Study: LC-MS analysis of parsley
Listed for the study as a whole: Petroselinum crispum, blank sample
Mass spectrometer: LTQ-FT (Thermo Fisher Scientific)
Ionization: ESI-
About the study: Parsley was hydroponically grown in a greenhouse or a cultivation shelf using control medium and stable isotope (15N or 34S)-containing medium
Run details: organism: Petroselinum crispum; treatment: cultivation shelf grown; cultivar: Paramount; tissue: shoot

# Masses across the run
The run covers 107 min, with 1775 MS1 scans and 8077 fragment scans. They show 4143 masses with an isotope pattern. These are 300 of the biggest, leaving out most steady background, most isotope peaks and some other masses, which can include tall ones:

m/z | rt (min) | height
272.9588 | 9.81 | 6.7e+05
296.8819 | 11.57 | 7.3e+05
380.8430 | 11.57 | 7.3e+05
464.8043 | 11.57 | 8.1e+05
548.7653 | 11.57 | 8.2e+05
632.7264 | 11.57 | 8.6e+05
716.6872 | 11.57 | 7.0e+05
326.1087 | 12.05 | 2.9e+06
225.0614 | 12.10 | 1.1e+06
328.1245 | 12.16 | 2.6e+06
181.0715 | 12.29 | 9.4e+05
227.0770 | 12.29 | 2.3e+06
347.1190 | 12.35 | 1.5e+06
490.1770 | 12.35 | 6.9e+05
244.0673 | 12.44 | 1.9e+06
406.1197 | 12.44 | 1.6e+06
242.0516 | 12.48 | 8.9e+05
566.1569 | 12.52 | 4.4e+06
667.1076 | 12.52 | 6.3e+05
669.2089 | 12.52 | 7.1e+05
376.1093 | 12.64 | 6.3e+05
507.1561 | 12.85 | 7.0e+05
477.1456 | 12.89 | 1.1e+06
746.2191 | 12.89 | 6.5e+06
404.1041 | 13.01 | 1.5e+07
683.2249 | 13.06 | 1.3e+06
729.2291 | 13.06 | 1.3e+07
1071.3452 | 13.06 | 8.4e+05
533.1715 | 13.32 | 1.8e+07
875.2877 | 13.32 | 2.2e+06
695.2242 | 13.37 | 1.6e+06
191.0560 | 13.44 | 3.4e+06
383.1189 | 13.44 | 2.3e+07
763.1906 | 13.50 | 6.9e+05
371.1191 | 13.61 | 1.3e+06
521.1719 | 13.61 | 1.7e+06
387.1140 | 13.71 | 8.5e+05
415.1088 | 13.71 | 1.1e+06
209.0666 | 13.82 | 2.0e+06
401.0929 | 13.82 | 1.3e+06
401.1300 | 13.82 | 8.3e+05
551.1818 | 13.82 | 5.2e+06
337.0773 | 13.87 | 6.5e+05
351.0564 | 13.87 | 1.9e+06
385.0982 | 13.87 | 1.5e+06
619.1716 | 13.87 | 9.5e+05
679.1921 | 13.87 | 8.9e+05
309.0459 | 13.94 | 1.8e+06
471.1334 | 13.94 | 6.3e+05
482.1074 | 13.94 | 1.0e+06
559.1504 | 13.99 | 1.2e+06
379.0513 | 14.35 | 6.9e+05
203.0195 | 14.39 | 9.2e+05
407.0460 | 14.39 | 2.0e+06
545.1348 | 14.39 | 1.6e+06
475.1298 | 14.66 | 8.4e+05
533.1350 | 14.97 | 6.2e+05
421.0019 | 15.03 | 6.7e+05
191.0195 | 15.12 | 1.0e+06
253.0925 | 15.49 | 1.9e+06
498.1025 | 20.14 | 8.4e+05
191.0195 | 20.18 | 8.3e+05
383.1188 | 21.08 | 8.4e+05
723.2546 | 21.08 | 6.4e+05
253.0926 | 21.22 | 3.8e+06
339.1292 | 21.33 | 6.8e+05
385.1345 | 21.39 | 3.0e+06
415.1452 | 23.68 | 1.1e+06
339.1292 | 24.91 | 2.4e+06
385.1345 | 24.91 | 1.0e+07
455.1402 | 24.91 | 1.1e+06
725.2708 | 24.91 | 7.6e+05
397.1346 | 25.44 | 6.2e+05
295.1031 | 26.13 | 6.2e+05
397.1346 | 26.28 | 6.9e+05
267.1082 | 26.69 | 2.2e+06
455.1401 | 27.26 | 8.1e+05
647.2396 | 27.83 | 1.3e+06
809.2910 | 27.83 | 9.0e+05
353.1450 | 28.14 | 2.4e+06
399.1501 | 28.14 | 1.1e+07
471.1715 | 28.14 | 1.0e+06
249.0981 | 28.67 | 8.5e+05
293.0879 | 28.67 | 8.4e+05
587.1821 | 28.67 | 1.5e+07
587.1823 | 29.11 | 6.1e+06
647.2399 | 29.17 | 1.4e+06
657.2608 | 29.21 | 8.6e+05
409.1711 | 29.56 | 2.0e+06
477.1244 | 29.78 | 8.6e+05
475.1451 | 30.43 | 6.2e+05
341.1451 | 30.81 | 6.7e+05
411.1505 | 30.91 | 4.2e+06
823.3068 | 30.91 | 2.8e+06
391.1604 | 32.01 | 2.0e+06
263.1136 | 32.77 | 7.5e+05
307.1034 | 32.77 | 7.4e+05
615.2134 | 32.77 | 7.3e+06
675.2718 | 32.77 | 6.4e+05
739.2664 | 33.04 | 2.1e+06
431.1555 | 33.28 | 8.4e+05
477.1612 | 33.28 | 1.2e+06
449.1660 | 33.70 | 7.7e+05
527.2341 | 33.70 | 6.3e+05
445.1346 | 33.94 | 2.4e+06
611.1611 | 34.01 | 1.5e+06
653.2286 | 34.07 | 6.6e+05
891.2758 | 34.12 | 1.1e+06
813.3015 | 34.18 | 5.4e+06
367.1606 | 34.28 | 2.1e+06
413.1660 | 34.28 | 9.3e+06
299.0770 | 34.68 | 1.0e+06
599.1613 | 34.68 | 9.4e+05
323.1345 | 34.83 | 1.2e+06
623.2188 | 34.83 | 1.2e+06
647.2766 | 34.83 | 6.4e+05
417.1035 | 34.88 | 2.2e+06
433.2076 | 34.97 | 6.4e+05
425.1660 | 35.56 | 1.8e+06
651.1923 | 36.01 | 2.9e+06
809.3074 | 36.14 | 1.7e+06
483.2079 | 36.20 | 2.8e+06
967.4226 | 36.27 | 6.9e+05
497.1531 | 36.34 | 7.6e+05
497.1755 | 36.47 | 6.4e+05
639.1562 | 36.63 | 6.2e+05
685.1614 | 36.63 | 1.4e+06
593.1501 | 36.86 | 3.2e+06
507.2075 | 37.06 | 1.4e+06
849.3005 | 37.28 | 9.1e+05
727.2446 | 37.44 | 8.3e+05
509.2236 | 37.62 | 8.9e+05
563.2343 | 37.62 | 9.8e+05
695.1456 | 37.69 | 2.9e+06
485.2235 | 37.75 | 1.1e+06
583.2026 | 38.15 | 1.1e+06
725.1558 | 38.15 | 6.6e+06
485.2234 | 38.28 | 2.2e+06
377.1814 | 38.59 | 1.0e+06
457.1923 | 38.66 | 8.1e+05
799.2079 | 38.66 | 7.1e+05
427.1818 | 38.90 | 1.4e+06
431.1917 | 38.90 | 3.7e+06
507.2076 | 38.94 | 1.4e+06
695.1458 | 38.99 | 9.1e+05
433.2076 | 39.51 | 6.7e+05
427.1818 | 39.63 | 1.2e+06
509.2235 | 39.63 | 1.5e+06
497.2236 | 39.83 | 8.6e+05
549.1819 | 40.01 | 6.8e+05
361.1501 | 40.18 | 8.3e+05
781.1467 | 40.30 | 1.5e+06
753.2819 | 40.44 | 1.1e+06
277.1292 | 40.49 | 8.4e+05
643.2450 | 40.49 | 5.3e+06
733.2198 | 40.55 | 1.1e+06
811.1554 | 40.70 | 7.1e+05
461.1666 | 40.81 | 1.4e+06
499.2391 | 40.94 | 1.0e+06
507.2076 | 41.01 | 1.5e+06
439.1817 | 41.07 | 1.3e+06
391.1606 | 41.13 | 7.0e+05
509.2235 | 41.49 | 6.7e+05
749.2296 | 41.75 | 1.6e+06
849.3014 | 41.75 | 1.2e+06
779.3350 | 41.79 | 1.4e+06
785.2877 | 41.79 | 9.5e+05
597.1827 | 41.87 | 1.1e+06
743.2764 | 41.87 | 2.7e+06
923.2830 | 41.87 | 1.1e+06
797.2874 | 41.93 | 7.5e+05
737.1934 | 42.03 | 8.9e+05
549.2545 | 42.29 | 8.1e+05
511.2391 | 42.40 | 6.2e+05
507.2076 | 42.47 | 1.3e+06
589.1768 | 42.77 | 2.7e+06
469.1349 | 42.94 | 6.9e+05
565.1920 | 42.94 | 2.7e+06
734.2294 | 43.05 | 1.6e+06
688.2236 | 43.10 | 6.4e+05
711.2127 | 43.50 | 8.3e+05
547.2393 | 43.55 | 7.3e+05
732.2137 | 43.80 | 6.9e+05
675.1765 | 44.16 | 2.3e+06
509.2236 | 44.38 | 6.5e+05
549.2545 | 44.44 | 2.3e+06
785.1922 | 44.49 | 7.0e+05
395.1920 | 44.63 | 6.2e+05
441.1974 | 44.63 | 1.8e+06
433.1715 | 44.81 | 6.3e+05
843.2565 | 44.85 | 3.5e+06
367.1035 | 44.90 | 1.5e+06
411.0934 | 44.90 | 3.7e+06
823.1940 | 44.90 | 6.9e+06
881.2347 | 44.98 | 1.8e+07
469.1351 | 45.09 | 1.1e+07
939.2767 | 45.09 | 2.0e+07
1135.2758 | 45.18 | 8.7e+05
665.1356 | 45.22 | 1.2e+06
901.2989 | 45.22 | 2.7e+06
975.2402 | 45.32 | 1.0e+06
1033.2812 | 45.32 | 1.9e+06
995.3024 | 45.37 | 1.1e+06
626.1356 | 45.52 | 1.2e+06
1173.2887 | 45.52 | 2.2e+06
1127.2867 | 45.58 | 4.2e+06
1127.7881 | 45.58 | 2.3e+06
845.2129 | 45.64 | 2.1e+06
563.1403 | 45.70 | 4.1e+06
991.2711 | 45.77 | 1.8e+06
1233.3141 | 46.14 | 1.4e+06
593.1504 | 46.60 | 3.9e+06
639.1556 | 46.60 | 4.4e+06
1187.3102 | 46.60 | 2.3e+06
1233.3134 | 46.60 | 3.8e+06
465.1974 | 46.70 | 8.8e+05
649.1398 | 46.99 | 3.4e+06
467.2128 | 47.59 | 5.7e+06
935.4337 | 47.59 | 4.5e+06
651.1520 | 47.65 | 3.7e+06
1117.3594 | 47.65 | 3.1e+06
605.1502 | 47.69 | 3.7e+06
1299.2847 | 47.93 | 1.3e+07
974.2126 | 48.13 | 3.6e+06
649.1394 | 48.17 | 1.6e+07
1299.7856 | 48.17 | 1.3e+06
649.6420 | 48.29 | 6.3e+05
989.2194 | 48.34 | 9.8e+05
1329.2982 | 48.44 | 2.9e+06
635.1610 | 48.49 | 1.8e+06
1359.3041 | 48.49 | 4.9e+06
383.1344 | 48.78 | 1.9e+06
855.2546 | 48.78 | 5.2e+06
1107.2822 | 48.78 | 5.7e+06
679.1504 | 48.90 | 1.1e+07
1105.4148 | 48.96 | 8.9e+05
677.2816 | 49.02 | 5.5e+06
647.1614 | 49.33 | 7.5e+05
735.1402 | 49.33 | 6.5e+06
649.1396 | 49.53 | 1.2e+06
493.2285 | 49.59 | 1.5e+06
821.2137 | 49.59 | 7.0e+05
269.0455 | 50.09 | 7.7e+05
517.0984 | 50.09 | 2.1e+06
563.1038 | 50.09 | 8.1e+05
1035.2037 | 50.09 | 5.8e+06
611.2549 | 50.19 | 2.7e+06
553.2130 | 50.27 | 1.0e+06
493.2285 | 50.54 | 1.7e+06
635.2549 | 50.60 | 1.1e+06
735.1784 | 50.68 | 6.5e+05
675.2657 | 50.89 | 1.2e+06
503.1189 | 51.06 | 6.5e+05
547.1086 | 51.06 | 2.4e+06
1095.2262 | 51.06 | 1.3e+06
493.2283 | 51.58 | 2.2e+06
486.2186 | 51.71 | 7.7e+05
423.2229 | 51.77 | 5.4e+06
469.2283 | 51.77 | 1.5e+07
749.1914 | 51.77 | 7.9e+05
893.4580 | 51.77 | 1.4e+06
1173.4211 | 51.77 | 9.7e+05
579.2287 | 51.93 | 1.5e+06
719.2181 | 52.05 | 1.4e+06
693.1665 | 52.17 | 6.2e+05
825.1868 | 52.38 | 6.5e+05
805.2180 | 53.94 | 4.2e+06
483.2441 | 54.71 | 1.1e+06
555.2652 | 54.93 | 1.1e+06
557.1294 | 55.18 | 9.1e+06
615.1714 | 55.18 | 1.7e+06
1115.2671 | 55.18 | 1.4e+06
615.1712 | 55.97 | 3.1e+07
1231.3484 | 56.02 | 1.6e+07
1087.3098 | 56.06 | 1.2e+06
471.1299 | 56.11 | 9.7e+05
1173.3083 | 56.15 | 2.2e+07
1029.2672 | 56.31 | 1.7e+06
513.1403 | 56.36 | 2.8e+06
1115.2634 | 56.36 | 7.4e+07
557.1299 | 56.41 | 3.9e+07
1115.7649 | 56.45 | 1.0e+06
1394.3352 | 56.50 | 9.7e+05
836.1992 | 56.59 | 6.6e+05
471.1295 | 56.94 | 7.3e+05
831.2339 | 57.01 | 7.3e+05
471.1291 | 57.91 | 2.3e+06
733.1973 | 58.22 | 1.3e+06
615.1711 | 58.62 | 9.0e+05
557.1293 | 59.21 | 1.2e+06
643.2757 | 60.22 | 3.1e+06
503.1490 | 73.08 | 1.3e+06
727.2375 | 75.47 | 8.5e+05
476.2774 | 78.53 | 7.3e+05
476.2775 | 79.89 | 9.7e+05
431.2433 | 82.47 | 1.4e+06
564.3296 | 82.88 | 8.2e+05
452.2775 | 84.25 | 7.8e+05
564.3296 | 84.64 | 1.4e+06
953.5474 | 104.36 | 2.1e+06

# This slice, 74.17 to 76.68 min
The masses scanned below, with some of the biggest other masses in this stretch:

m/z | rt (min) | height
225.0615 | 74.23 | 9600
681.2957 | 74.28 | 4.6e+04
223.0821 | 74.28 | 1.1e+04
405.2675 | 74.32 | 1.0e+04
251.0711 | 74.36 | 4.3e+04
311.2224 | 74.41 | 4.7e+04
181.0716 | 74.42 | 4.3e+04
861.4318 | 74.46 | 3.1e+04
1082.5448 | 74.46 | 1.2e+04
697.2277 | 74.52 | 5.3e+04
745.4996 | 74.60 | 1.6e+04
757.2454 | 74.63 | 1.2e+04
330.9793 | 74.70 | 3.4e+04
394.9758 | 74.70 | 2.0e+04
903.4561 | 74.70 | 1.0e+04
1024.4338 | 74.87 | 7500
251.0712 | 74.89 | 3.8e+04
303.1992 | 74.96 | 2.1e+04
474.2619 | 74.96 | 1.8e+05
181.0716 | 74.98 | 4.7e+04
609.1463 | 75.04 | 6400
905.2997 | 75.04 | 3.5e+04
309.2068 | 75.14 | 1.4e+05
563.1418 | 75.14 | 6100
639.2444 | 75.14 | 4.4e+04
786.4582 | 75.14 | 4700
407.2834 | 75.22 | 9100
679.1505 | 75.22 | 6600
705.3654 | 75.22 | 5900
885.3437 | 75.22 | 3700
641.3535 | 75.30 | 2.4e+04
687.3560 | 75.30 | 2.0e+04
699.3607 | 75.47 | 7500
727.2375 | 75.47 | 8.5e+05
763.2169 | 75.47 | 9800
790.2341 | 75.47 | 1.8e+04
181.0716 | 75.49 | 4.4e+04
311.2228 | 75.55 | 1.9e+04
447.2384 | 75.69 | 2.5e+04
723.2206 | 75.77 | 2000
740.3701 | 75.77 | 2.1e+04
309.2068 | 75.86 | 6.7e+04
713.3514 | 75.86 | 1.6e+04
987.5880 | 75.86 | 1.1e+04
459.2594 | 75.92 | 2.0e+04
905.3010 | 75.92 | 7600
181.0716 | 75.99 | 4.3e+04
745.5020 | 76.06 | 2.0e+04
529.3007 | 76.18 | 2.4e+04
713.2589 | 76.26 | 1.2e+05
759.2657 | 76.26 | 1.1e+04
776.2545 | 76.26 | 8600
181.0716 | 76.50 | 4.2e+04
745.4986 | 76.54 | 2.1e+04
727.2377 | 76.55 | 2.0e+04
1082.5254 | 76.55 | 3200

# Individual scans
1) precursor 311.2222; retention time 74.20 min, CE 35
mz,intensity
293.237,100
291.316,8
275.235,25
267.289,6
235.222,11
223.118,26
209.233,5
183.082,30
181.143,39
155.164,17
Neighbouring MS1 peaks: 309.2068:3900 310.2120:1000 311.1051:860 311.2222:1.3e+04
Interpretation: Ion formula probably C18H31O4-. Much of the strong signal is not assigned to this ion.

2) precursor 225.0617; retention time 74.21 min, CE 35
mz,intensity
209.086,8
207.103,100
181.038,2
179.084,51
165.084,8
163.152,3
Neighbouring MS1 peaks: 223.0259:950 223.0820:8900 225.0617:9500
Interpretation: Composition C7H13O8-; not identified further. A better scan would help confirm this. Much of the strong signal is not assigned to this ion.

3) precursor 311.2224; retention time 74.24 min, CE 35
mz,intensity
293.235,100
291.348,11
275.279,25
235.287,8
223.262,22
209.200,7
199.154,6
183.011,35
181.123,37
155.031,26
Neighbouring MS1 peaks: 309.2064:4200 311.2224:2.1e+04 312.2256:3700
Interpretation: Ion formula probably C18H31O4-. Much of the strong signal is not assigned to this ion.

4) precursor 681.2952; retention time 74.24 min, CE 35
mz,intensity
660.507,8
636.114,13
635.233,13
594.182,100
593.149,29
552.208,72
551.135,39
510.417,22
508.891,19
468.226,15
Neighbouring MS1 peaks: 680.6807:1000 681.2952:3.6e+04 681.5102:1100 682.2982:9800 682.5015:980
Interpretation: Tentative formulas, best first: C24H50N4O16P-, score 0.44. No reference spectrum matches.

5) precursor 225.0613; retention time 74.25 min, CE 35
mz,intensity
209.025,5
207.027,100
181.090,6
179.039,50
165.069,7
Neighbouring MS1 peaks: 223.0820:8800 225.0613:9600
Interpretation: Composition C7H13O8-; not identified further. A better scan would help confirm this. Much of the strong signal is not assigned to this ion.

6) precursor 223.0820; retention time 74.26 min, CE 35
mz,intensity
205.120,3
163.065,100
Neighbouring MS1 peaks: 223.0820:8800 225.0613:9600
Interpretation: Ion C8H15O7-, likely [M-H]- of C8H16O7; structure open. Much of the strong signal is not assigned to this ion.

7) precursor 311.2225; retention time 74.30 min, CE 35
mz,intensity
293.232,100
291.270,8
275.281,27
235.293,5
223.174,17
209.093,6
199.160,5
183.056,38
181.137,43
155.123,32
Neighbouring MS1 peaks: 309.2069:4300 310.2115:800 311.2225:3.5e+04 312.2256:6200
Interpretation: Ion formula probably C18H31O4-. Much of the strong signal is not assigned to this ion.

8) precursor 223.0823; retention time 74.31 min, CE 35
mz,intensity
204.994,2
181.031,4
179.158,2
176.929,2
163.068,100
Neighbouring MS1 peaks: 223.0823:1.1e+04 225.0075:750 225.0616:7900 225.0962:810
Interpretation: Ion formula probably C8H15O7-. A better scan would help confirm this. Much of the strong signal is not assigned to this ion.

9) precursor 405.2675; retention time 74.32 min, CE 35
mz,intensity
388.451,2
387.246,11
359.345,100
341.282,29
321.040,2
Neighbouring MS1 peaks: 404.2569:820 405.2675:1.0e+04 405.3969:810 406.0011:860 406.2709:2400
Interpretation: Ion formula probably C21H41O5S-. A better scan would help confirm this. Much of the strong signal is not assigned to this ion.

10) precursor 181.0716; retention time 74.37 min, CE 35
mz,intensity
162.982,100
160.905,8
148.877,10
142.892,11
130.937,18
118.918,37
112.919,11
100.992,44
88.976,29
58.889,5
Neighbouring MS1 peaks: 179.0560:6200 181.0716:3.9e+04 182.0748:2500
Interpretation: Ion formula probably C6H13O6-. Much of the strong signal is not assigned to this ion.

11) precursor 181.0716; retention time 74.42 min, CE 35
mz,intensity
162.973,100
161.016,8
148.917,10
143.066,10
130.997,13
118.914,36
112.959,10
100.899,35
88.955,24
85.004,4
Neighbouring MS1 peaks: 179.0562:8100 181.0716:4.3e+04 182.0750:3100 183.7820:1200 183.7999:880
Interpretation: Ion formula probably C6H13O6-. Much of the strong signal is not assigned to this ion.

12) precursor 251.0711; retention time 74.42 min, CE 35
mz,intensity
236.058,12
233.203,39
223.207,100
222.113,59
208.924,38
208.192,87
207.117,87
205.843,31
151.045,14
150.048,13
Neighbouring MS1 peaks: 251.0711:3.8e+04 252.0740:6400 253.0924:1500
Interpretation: Ion formula probably C16H11O3-.

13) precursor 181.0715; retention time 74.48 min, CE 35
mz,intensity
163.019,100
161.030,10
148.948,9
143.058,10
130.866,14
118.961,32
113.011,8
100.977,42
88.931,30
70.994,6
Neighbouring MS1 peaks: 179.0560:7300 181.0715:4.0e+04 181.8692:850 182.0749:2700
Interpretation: Ion formula probably C6H13O6-. Much of the strong signal is not assigned to this ion.

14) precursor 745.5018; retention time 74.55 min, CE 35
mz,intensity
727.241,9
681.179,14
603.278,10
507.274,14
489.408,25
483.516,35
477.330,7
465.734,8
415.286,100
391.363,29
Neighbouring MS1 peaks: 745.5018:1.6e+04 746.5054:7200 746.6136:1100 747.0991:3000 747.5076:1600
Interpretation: Ion formula probably C40H74O10P-.

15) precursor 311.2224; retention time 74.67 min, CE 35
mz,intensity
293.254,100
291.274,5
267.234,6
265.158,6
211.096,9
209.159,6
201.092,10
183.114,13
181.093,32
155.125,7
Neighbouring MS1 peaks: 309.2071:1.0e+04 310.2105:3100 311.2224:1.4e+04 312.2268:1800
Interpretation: Ion formula probably C18H31O4-. Much of the strong signal is not assigned to this ion.

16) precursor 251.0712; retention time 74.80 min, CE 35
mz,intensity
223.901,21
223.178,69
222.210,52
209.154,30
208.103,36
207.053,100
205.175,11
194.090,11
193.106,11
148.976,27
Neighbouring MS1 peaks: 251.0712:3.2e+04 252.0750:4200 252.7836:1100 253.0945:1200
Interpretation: Composition C16H11O3-; not identified further. A better scan would help confirm this.

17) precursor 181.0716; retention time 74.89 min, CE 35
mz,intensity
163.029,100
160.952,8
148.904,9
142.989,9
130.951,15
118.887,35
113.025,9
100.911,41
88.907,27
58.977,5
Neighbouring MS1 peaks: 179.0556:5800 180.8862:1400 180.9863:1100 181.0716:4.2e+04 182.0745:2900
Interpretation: Ion formula probably C6H13O6-. Much of the strong signal is not assigned to this ion.

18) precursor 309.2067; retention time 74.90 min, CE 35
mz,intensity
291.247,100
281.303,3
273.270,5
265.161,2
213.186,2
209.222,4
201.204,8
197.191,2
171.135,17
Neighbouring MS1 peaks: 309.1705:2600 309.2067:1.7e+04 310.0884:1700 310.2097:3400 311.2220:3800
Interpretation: Composition C18H29O4-; not identified further. A better scan would help confirm this. Much of the strong signal is not assigned to this ion.

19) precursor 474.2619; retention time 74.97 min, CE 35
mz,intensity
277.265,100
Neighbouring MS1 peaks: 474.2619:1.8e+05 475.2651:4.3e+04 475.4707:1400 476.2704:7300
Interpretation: Composition C23H41NO7P-; not identified further. A better scan would help confirm this.

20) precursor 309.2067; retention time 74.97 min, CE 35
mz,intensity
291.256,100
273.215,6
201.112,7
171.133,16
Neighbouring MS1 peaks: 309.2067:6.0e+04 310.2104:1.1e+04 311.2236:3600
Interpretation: Composition C18H29O4-; not identified further. A better scan would help confirm this. Much of the strong signal is not assigned to this ion.

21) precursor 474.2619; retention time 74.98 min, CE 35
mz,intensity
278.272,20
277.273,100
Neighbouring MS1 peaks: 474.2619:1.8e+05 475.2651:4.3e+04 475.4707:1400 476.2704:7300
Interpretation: Composition C23H41NO7P-; not identified further. A better scan would help confirm this.

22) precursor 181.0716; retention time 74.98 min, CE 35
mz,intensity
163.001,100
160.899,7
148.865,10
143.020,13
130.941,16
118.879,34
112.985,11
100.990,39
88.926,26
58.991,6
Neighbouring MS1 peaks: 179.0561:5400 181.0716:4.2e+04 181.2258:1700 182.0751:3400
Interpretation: Ion formula probably C6H13O6-. Much of the strong signal is not assigned to this ion.

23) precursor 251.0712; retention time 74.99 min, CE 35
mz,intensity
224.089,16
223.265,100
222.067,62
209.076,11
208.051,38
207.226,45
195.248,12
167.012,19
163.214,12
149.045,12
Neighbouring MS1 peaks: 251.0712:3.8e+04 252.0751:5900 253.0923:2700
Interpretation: Composition C16H11O3-; not identified further. A better scan would help confirm this.

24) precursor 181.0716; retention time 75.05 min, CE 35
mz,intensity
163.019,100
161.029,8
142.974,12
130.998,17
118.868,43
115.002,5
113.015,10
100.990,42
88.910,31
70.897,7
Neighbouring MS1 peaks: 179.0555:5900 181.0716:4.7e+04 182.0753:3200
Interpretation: Ion formula probably C6H13O6-. Much of the strong signal is not assigned to this ion.

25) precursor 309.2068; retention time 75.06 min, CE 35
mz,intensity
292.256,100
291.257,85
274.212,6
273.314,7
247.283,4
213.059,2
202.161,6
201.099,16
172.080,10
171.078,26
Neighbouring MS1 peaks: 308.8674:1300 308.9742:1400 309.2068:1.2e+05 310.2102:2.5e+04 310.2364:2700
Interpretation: Composition C18H29O4-; not identified further. A better scan would help confirm this. Much of the strong signal is not assigned to this ion.

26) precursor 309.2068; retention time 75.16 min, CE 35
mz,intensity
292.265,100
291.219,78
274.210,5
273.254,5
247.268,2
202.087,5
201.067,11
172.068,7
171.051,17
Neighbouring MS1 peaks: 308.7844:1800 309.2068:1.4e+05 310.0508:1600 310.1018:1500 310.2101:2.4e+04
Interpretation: Ion formula probably C18H29O4-. Much of the strong signal is not assigned to this ion.

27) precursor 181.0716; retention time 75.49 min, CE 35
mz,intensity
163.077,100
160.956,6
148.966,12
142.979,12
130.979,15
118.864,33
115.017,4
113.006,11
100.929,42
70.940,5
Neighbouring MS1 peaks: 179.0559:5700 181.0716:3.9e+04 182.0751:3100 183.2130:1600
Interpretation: Ion formula probably C6H13O6-. Much of the strong signal is not assigned to this ion.

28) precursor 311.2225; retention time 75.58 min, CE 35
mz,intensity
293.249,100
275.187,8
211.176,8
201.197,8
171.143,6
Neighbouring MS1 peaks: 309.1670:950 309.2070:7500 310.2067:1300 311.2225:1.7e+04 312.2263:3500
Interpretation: Ion formula probably C18H31O4-. Much of the strong signal is not assigned to this ion.

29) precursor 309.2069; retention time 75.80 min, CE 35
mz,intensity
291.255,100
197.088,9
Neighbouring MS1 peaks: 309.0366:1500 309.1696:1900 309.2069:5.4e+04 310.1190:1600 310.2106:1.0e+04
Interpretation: Ion formula probably C18H29O4-. Much of the strong signal is not assigned to this ion.

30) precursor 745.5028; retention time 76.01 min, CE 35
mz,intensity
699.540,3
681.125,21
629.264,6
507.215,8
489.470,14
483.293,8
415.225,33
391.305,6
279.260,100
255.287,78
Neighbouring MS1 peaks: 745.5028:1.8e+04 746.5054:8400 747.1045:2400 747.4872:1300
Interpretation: Ion formula probably C40H74O10P-. Much of the strong signal is not assigned to this ion.

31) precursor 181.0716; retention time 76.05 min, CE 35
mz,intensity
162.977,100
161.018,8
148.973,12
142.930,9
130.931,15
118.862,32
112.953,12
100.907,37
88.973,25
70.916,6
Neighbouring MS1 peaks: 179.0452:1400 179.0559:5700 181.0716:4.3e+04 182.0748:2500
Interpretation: Ion formula probably C6H13O6-. Much of the strong signal is not assigned to this ion.

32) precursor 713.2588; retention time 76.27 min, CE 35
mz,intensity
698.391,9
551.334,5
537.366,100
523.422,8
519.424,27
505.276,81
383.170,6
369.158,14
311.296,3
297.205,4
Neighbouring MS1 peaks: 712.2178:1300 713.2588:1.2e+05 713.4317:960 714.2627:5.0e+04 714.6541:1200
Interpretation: Composition C40H41O12-; not identified further. A better scan would help confirm this. Much of the strong signal is not assigned to this ion.

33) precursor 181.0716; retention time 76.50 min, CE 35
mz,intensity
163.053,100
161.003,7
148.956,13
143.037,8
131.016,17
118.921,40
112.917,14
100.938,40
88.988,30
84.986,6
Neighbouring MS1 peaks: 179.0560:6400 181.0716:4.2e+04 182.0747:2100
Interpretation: Ion formula probably C6H13O6-. Much of the strong signal is not assigned to this ion.

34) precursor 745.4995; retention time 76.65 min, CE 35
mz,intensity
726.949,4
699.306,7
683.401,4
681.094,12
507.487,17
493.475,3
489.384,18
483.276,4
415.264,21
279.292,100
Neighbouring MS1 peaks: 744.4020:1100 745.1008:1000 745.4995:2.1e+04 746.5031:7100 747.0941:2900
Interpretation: No formula scored well. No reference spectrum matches.

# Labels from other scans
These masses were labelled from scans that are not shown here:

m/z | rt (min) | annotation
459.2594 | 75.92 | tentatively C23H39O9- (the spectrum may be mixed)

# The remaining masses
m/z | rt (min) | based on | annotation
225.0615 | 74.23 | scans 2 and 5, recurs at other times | probably C7H13O8- (the spectrum may be mixed) (perhaps background, or a peak's tail)
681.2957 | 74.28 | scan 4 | not assigned
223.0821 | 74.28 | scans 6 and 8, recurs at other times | probably C8H16O7 [M-H]- (the spectrum may be mixed) (perhaps background, or a peak's tail)
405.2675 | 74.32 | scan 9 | tentatively C21H41O5S- (the spectrum may be mixed)
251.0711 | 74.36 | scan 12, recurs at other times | tentatively C16H11O3- (perhaps background, or a peak's tail)
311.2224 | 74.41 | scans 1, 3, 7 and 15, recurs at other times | tentatively C18H31O4- (the spectrum may be mixed) (perhaps background, or a peak's tail)
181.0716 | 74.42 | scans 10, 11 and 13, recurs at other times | tentatively C6H13O6- (the spectrum may be mixed) (perhaps background, or a peak's tail)
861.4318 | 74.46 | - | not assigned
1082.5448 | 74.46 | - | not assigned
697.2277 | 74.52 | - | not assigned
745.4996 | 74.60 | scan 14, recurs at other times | tentatively C40H74O10P- (perhaps background, or a peak's tail)
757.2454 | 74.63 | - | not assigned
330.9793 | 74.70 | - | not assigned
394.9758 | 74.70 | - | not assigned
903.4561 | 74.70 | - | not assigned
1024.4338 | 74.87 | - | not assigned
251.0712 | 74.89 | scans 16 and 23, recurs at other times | probably C16H11O3- (perhaps background, or a peak's tail)
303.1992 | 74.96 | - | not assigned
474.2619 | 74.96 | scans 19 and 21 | probably C23H41NO7P-
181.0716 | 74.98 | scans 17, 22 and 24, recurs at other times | tentatively C6H13O6- (the spectrum may be mixed) (perhaps background, or a peak's tail)
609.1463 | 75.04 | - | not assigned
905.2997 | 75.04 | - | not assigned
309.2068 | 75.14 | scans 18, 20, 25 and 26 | probably C18H29O4- (the spectrum may be mixed)
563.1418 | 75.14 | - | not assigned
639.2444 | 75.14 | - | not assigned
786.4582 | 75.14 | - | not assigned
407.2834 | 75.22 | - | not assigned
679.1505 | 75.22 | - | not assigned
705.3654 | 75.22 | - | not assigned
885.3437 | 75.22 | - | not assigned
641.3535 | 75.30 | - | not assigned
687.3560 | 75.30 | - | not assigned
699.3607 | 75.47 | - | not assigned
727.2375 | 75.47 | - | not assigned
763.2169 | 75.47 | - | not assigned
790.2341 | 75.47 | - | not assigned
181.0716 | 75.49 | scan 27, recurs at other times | tentatively C6H13O6- (the spectrum may be mixed) (perhaps background, or a peak's tail)
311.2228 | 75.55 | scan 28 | tentatively C18H31O4- (the spectrum may be mixed)
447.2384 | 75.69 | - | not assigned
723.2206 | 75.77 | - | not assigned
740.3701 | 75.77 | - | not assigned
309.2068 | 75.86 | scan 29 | tentatively C18H29O4- (the spectrum may be mixed)
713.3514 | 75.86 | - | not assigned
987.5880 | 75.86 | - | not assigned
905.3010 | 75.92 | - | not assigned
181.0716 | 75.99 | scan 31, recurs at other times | tentatively C6H13O6- (the spectrum may be mixed) (perhaps background, or a peak's tail)
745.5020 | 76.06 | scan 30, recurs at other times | tentatively C40H74O10P- (the spectrum may be mixed) (perhaps background, or a peak's tail)
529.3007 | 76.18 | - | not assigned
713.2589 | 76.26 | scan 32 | probably C40H41O12- (the spectrum may be mixed), which with 759.2657 and 776.2545 fits [M-H]- of C40H42O12
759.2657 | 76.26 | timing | probably [M+HCOO]- of the molecule that gives 713.2589 (C40H42O12)
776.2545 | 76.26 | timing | probably [M+NO3]- of the molecule that gives 713.2589 (C40H42O12)
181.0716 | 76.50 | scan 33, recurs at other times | tentatively C6H13O6- (the spectrum may be mixed) (perhaps background, or a peak's tail)
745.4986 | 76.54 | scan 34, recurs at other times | not assigned (perhaps background, or a peak's tail)
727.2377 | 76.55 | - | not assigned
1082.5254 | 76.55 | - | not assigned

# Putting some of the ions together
- At 76.26 min, 3 masses probably come from one molecule, C40H42O12: 713.2589 [M-H]-, 759.2657 [M+HCOO]- and 776.2545 [M+NO3]-.